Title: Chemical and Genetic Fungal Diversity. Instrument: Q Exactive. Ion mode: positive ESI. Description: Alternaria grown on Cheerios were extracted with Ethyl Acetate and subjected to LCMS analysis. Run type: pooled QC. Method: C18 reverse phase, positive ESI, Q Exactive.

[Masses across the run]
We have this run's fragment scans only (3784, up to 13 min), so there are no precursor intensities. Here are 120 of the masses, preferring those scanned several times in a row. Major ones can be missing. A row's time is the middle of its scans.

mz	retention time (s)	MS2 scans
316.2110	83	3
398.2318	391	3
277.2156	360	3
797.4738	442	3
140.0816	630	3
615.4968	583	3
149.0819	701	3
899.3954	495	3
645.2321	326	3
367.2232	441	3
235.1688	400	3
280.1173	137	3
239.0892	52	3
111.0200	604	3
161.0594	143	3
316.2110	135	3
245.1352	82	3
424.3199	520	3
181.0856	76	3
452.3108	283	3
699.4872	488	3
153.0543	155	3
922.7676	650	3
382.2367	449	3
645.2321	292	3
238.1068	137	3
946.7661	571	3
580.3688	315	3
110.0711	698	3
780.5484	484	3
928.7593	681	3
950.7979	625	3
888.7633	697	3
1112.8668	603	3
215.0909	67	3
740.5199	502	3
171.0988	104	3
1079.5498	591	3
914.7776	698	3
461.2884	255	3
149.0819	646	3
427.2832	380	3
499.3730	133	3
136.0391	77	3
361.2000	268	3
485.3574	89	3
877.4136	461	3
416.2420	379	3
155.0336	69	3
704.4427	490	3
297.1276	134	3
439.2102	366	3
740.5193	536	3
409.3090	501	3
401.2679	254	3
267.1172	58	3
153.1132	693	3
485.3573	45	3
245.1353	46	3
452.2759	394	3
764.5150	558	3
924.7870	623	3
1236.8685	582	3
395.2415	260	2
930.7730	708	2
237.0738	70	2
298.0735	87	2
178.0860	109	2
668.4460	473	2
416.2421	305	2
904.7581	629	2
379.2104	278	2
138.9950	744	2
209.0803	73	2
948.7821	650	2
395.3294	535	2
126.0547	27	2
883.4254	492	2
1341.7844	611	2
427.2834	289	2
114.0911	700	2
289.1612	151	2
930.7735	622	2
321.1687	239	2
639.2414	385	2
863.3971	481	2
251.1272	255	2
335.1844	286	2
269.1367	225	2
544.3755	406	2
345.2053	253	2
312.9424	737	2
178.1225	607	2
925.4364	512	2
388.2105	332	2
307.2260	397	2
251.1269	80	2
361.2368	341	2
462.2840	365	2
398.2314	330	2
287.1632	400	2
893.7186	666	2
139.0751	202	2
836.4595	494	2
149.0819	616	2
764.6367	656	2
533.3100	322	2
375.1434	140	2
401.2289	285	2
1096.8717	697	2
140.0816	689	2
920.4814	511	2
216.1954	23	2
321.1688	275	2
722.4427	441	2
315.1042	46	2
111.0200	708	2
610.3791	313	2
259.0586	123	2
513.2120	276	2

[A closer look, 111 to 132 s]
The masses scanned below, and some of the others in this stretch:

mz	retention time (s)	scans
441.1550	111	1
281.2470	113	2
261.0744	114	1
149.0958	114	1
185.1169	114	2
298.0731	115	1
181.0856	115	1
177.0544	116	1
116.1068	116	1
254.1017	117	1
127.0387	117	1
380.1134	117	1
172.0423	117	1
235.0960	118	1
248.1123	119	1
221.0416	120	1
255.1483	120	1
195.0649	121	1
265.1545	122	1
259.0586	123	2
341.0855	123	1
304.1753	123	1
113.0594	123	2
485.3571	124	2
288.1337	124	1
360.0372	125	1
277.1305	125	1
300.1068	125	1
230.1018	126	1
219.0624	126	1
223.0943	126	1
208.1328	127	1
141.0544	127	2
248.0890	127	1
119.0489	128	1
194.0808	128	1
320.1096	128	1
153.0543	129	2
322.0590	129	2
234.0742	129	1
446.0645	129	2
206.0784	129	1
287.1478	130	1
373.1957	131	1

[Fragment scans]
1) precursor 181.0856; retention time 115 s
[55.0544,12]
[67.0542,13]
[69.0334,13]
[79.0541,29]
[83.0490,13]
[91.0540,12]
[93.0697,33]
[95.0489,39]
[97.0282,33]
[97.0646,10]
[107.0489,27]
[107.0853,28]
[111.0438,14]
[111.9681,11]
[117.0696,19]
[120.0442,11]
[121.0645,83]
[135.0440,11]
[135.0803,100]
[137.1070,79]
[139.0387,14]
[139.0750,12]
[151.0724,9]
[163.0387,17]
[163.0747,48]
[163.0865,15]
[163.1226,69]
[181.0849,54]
Peaks explained: 163.0747 C10H11O2+, 135.0803 C9H11O+, 121.0645 C8H9O+, 97.0282 C5H5O2+, 95.0489 C6H7O+, 93.0697 C7H9+. Composition C10H13O3+; not identified further. Confidence 1.00.

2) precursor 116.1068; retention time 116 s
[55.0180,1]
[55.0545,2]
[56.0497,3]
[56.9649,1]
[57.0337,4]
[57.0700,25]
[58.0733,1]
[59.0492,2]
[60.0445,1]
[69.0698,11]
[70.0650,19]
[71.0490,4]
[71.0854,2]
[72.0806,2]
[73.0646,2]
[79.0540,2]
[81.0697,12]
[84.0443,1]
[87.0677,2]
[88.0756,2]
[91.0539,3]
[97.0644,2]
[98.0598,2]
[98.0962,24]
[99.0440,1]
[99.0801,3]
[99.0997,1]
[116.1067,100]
Composition C6H14NO+; not identified further. Confidence 1.00.

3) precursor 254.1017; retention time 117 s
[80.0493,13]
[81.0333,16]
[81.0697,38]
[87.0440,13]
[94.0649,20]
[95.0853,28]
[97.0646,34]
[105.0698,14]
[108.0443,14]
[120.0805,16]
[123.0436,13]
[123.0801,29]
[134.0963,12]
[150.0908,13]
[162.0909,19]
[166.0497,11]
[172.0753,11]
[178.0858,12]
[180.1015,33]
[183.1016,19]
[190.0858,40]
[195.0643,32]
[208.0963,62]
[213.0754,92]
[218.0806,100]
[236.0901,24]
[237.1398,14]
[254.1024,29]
Peaks explained: 218.0806 C12H12NO3+, 213.0754 C10H13O5+, 208.0963 C11H14NO3+, 190.0858 C11H12NO2+, 97.0646 C6H9O+, 81.0697 C6H9+. Composition C12H16NO5+; not identified further. Confidence 1.00.

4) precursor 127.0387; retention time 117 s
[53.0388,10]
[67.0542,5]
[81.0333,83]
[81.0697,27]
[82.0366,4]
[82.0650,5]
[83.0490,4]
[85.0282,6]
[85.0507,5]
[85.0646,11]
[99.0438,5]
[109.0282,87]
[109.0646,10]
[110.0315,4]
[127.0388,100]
Composition C6H7O3+; not identified further. Confidence 1.00.

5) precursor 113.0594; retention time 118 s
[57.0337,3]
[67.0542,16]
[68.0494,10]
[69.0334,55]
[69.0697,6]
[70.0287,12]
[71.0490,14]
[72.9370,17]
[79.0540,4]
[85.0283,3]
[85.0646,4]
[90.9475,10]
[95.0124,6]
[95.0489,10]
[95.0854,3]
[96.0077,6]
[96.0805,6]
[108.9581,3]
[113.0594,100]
Composition C6H9O2+; not identified further. Confidence 1.00.
Candidates for C6H10O3 [M+H-H2O]+, with the chance of each: (Hydroxyethyl)methacrylate, C=C(C)C(=O)OCCO 14%; something else 86%

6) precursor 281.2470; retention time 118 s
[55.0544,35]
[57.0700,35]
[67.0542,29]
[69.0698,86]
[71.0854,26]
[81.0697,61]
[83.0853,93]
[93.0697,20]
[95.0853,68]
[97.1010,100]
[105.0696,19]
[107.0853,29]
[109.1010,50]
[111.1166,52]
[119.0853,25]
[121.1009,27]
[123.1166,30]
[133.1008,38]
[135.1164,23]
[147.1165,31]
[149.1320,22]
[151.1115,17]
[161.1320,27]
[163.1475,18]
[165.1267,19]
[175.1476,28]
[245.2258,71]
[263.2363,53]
Composition C18H33O2+; not identified further. Confidence 1.00.

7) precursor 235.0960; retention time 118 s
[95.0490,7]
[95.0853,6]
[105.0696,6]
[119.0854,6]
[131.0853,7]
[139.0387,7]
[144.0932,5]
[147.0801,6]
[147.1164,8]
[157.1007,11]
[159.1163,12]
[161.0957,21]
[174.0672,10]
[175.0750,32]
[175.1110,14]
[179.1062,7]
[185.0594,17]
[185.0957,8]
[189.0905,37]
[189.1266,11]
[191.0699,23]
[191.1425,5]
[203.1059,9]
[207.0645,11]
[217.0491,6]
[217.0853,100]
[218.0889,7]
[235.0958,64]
Likely formula C13H14O4 ([M+H]+, ion C13H15O4+). Confidence 0.82.

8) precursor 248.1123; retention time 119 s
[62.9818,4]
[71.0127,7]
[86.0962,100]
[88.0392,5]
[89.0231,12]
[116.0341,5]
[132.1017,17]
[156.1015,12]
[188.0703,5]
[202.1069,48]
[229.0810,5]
Likely formula C10H17NO6 ([M+H]+, ion C10H18NO6+). Confidence 0.99. Class: Carboxylic acids and derivatives.

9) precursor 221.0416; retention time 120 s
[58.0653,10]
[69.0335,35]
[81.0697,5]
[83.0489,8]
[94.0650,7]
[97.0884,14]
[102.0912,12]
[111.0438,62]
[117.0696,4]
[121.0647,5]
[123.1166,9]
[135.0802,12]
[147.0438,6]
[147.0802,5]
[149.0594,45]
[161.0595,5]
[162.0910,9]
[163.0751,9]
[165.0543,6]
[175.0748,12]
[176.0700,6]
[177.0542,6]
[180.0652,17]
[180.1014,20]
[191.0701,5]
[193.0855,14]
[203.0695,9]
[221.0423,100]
Ion formula probably C9H10NaO5+. This scan alone may not settle the call.

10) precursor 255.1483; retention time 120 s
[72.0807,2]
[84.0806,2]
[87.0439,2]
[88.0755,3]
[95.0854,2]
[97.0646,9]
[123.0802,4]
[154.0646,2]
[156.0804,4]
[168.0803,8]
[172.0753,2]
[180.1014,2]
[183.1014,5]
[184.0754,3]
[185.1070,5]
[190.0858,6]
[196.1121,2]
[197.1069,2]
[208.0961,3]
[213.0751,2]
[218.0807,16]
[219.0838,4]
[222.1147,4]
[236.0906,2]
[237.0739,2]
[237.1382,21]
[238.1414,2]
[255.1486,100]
Losses from the precursor: H2O to 237.1382. Assigned product ions: 237.1382 C16H17N2+, 185.1070 C12H13N2+, 168.0803 C12H10N+, 156.0804 C11H10N+, 123.0802 C8H11O+, 97.0646 C6H9O+. Likely formula C16H18N2O ([M+H]+, ion C16H19N2O+). Confidence 0.78.
Candidates for C16H18N2O [M+H]+, with the chance of each: Epoxyagroclavine, CN1CC2(C)OC2C2c3cccc4[nH]cc(c34)CC21 13%; Setoclavine, CN1CC(C)(O)C=C2c3cccc4[nH]cc(c34)CC21 3%; something else 84%

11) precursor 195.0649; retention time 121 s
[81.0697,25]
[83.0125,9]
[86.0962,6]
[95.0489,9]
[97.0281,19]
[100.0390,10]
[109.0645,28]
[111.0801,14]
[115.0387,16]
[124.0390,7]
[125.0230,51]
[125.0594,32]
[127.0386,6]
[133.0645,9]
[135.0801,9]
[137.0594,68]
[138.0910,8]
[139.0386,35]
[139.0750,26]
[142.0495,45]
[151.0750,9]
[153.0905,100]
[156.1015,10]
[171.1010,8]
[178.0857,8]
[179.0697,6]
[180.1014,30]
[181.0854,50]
Losses from the precursor: C3H2O3 to 109.0645. Likely formula C10H10O4 ([M+H]+, ion C10H11O4+). Confidence 0.80.

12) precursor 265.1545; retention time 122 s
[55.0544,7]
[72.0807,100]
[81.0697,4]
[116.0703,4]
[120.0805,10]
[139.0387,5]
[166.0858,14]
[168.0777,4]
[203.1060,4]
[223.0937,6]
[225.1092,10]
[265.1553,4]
[M+H]+ of C14H20N2O3; a weak lead is Valylphenylalanine, CC(C)C(N)C(=O)NC(Cc1ccccc1)C(=O)O or something close to it. Confidence 0.56. Class: Carboxylic acids and derivatives.

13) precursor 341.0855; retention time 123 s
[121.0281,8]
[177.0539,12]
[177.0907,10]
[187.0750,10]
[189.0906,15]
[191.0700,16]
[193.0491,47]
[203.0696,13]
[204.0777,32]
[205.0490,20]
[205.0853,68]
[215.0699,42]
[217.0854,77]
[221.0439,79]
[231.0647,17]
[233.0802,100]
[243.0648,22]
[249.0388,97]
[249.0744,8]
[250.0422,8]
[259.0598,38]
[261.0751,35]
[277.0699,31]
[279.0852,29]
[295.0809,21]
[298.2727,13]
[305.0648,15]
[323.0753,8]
Fragment formulas: 249.0388 C12H9O6+, 233.0802 C13H13O4+, 221.0439 C11H9O5+, 217.0854 C13H13O3+, 205.0853 C12H13O3+, 193.0491 C10H9O4+. Likely formula C15H16O9 ([M+H]+, ion C15H17O9+). Confidence 0.99.

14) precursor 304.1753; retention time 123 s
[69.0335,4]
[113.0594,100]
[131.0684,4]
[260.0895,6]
Assigned ions: 113.0594 C6H9O2+, 69.0335 C4H5O+. [M+NH4]+ of C14H22O6; a weak lead is C=C(C)C(=O)OCCOCCOCCOC(=O)C(=C)C or something close to it. Confidence 0.52.
Candidates for C14H22O6 [M+NH4]+, with the chance of each: C=C(C)C(=O)OCCOCCOCCOC(=O)C(=C)C 43%; something else 57%

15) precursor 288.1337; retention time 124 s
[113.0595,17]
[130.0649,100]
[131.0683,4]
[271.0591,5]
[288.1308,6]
Ion formula probably C15H18N3O3+. Confidence 0.51.

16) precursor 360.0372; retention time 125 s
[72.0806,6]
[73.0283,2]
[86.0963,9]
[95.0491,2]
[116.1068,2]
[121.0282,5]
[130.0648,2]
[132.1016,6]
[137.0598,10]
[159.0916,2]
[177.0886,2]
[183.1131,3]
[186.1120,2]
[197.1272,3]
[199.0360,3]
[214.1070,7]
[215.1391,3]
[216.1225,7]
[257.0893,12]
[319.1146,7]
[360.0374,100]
Small ions: 159.0916 C10H11N2+, 137.0598 C8H9O2+, 132.1016 C6H14NO2+, 86.0963 C5H12N+, 72.0806 C4H10N+.

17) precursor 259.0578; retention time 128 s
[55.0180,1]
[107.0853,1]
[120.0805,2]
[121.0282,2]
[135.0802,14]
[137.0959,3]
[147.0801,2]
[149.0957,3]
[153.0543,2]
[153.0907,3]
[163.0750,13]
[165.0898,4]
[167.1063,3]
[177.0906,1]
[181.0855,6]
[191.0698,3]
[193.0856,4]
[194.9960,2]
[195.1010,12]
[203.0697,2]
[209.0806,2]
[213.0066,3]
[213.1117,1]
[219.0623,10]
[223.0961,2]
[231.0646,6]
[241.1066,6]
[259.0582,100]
Small ions: 153.0543 C8H9O3+, 135.0802 C9H11O+, 107.0853 C8H11+, 55.0180 C3H3O+.

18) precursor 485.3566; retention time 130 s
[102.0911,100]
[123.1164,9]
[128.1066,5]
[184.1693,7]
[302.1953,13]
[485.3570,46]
Likely CC1(C)CC(OC(=O)CCC(=O)OC2CC(C)(C)N(CCO)C(C)(C)C2)CC(C)(C)N1CCO (C26H48N2O6, [M+H]+). Confidence 0.72. Class: Piperidines.
Candidates for C26H48N2O6 [M+H]+, with the chance of each: CC1(C)CC(OC(=O)CCC(=O)OC2CC(C)(C)N(CCO)C(C)(C)C2)CC(C)(C)N1CCO 72%; CCON1C(C)(C)CC(OC(=O)CCC(=O)OC2CC(C)(C)N(OCC)C(C)(C)C2)CC1(C)C 4%; something else 24%

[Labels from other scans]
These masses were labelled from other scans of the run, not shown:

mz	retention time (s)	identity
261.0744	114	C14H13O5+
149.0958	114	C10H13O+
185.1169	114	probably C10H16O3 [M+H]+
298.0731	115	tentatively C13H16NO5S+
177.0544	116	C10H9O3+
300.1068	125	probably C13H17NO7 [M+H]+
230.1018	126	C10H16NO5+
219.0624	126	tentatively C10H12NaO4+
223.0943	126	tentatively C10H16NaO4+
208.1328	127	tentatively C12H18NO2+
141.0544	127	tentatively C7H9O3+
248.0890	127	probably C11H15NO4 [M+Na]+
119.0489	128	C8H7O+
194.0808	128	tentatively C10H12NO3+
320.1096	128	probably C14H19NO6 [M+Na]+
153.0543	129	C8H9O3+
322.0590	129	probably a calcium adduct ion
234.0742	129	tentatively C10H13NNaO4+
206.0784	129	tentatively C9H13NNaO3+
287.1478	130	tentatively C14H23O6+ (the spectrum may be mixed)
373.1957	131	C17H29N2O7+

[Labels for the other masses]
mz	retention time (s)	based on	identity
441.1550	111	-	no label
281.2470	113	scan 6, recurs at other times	C18H33O2+ (perhaps background, or a peak's tail)
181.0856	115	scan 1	C10H13O3+
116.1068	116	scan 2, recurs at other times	C6H14NO+ (perhaps background, or a peak's tail)
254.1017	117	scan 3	C12H16NO5+
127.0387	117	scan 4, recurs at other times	C6H7O3+ (perhaps background, or a peak's tail)
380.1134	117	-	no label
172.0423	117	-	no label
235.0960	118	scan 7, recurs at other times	probably C13H14O4 [M+H]+ (perhaps background, or a peak's tail)
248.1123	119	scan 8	probably C10H17NO6 [M+H]+
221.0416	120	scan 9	tentatively C9H10NaO5+
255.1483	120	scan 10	probably C16H18N2O [M+H]+
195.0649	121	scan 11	probably C10H10O4 [M+H]+
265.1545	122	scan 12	tentatively Valylphenylalanine or an isomer, C14H20N2O3 [M+H]+
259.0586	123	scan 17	no label
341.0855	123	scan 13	probably C15H16O9 [M+H]+
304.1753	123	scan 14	tentatively C=C(C)C(=O)OCCOCCOCCOC(=O)C(=C)C or an isomer, C14H22O6 [M+NH4]+, usually a lab contaminant
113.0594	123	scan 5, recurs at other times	C6H9O2+ (perhaps background, or a peak's tail)
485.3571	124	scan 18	likely CC1(C)CC(OC(=O)CCC(=O)OC2CC(C)(C)N(CCO)C(C)(C)C2)CC(C)(C)N1CCO, C26H48N2O6 [M+H]+, usually a lab contaminant
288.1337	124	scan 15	tentatively C15H18N3O3+
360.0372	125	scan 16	no label
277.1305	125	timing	probably [M+Na]+ of the molecule that gives 255.1483 (C16H18N2O)
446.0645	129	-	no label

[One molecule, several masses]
- At 120 s, 2 masses probably come from one molecule, C16H18N2O: 255.1483 [M+H]+ and 277.1305 [M+Na]+.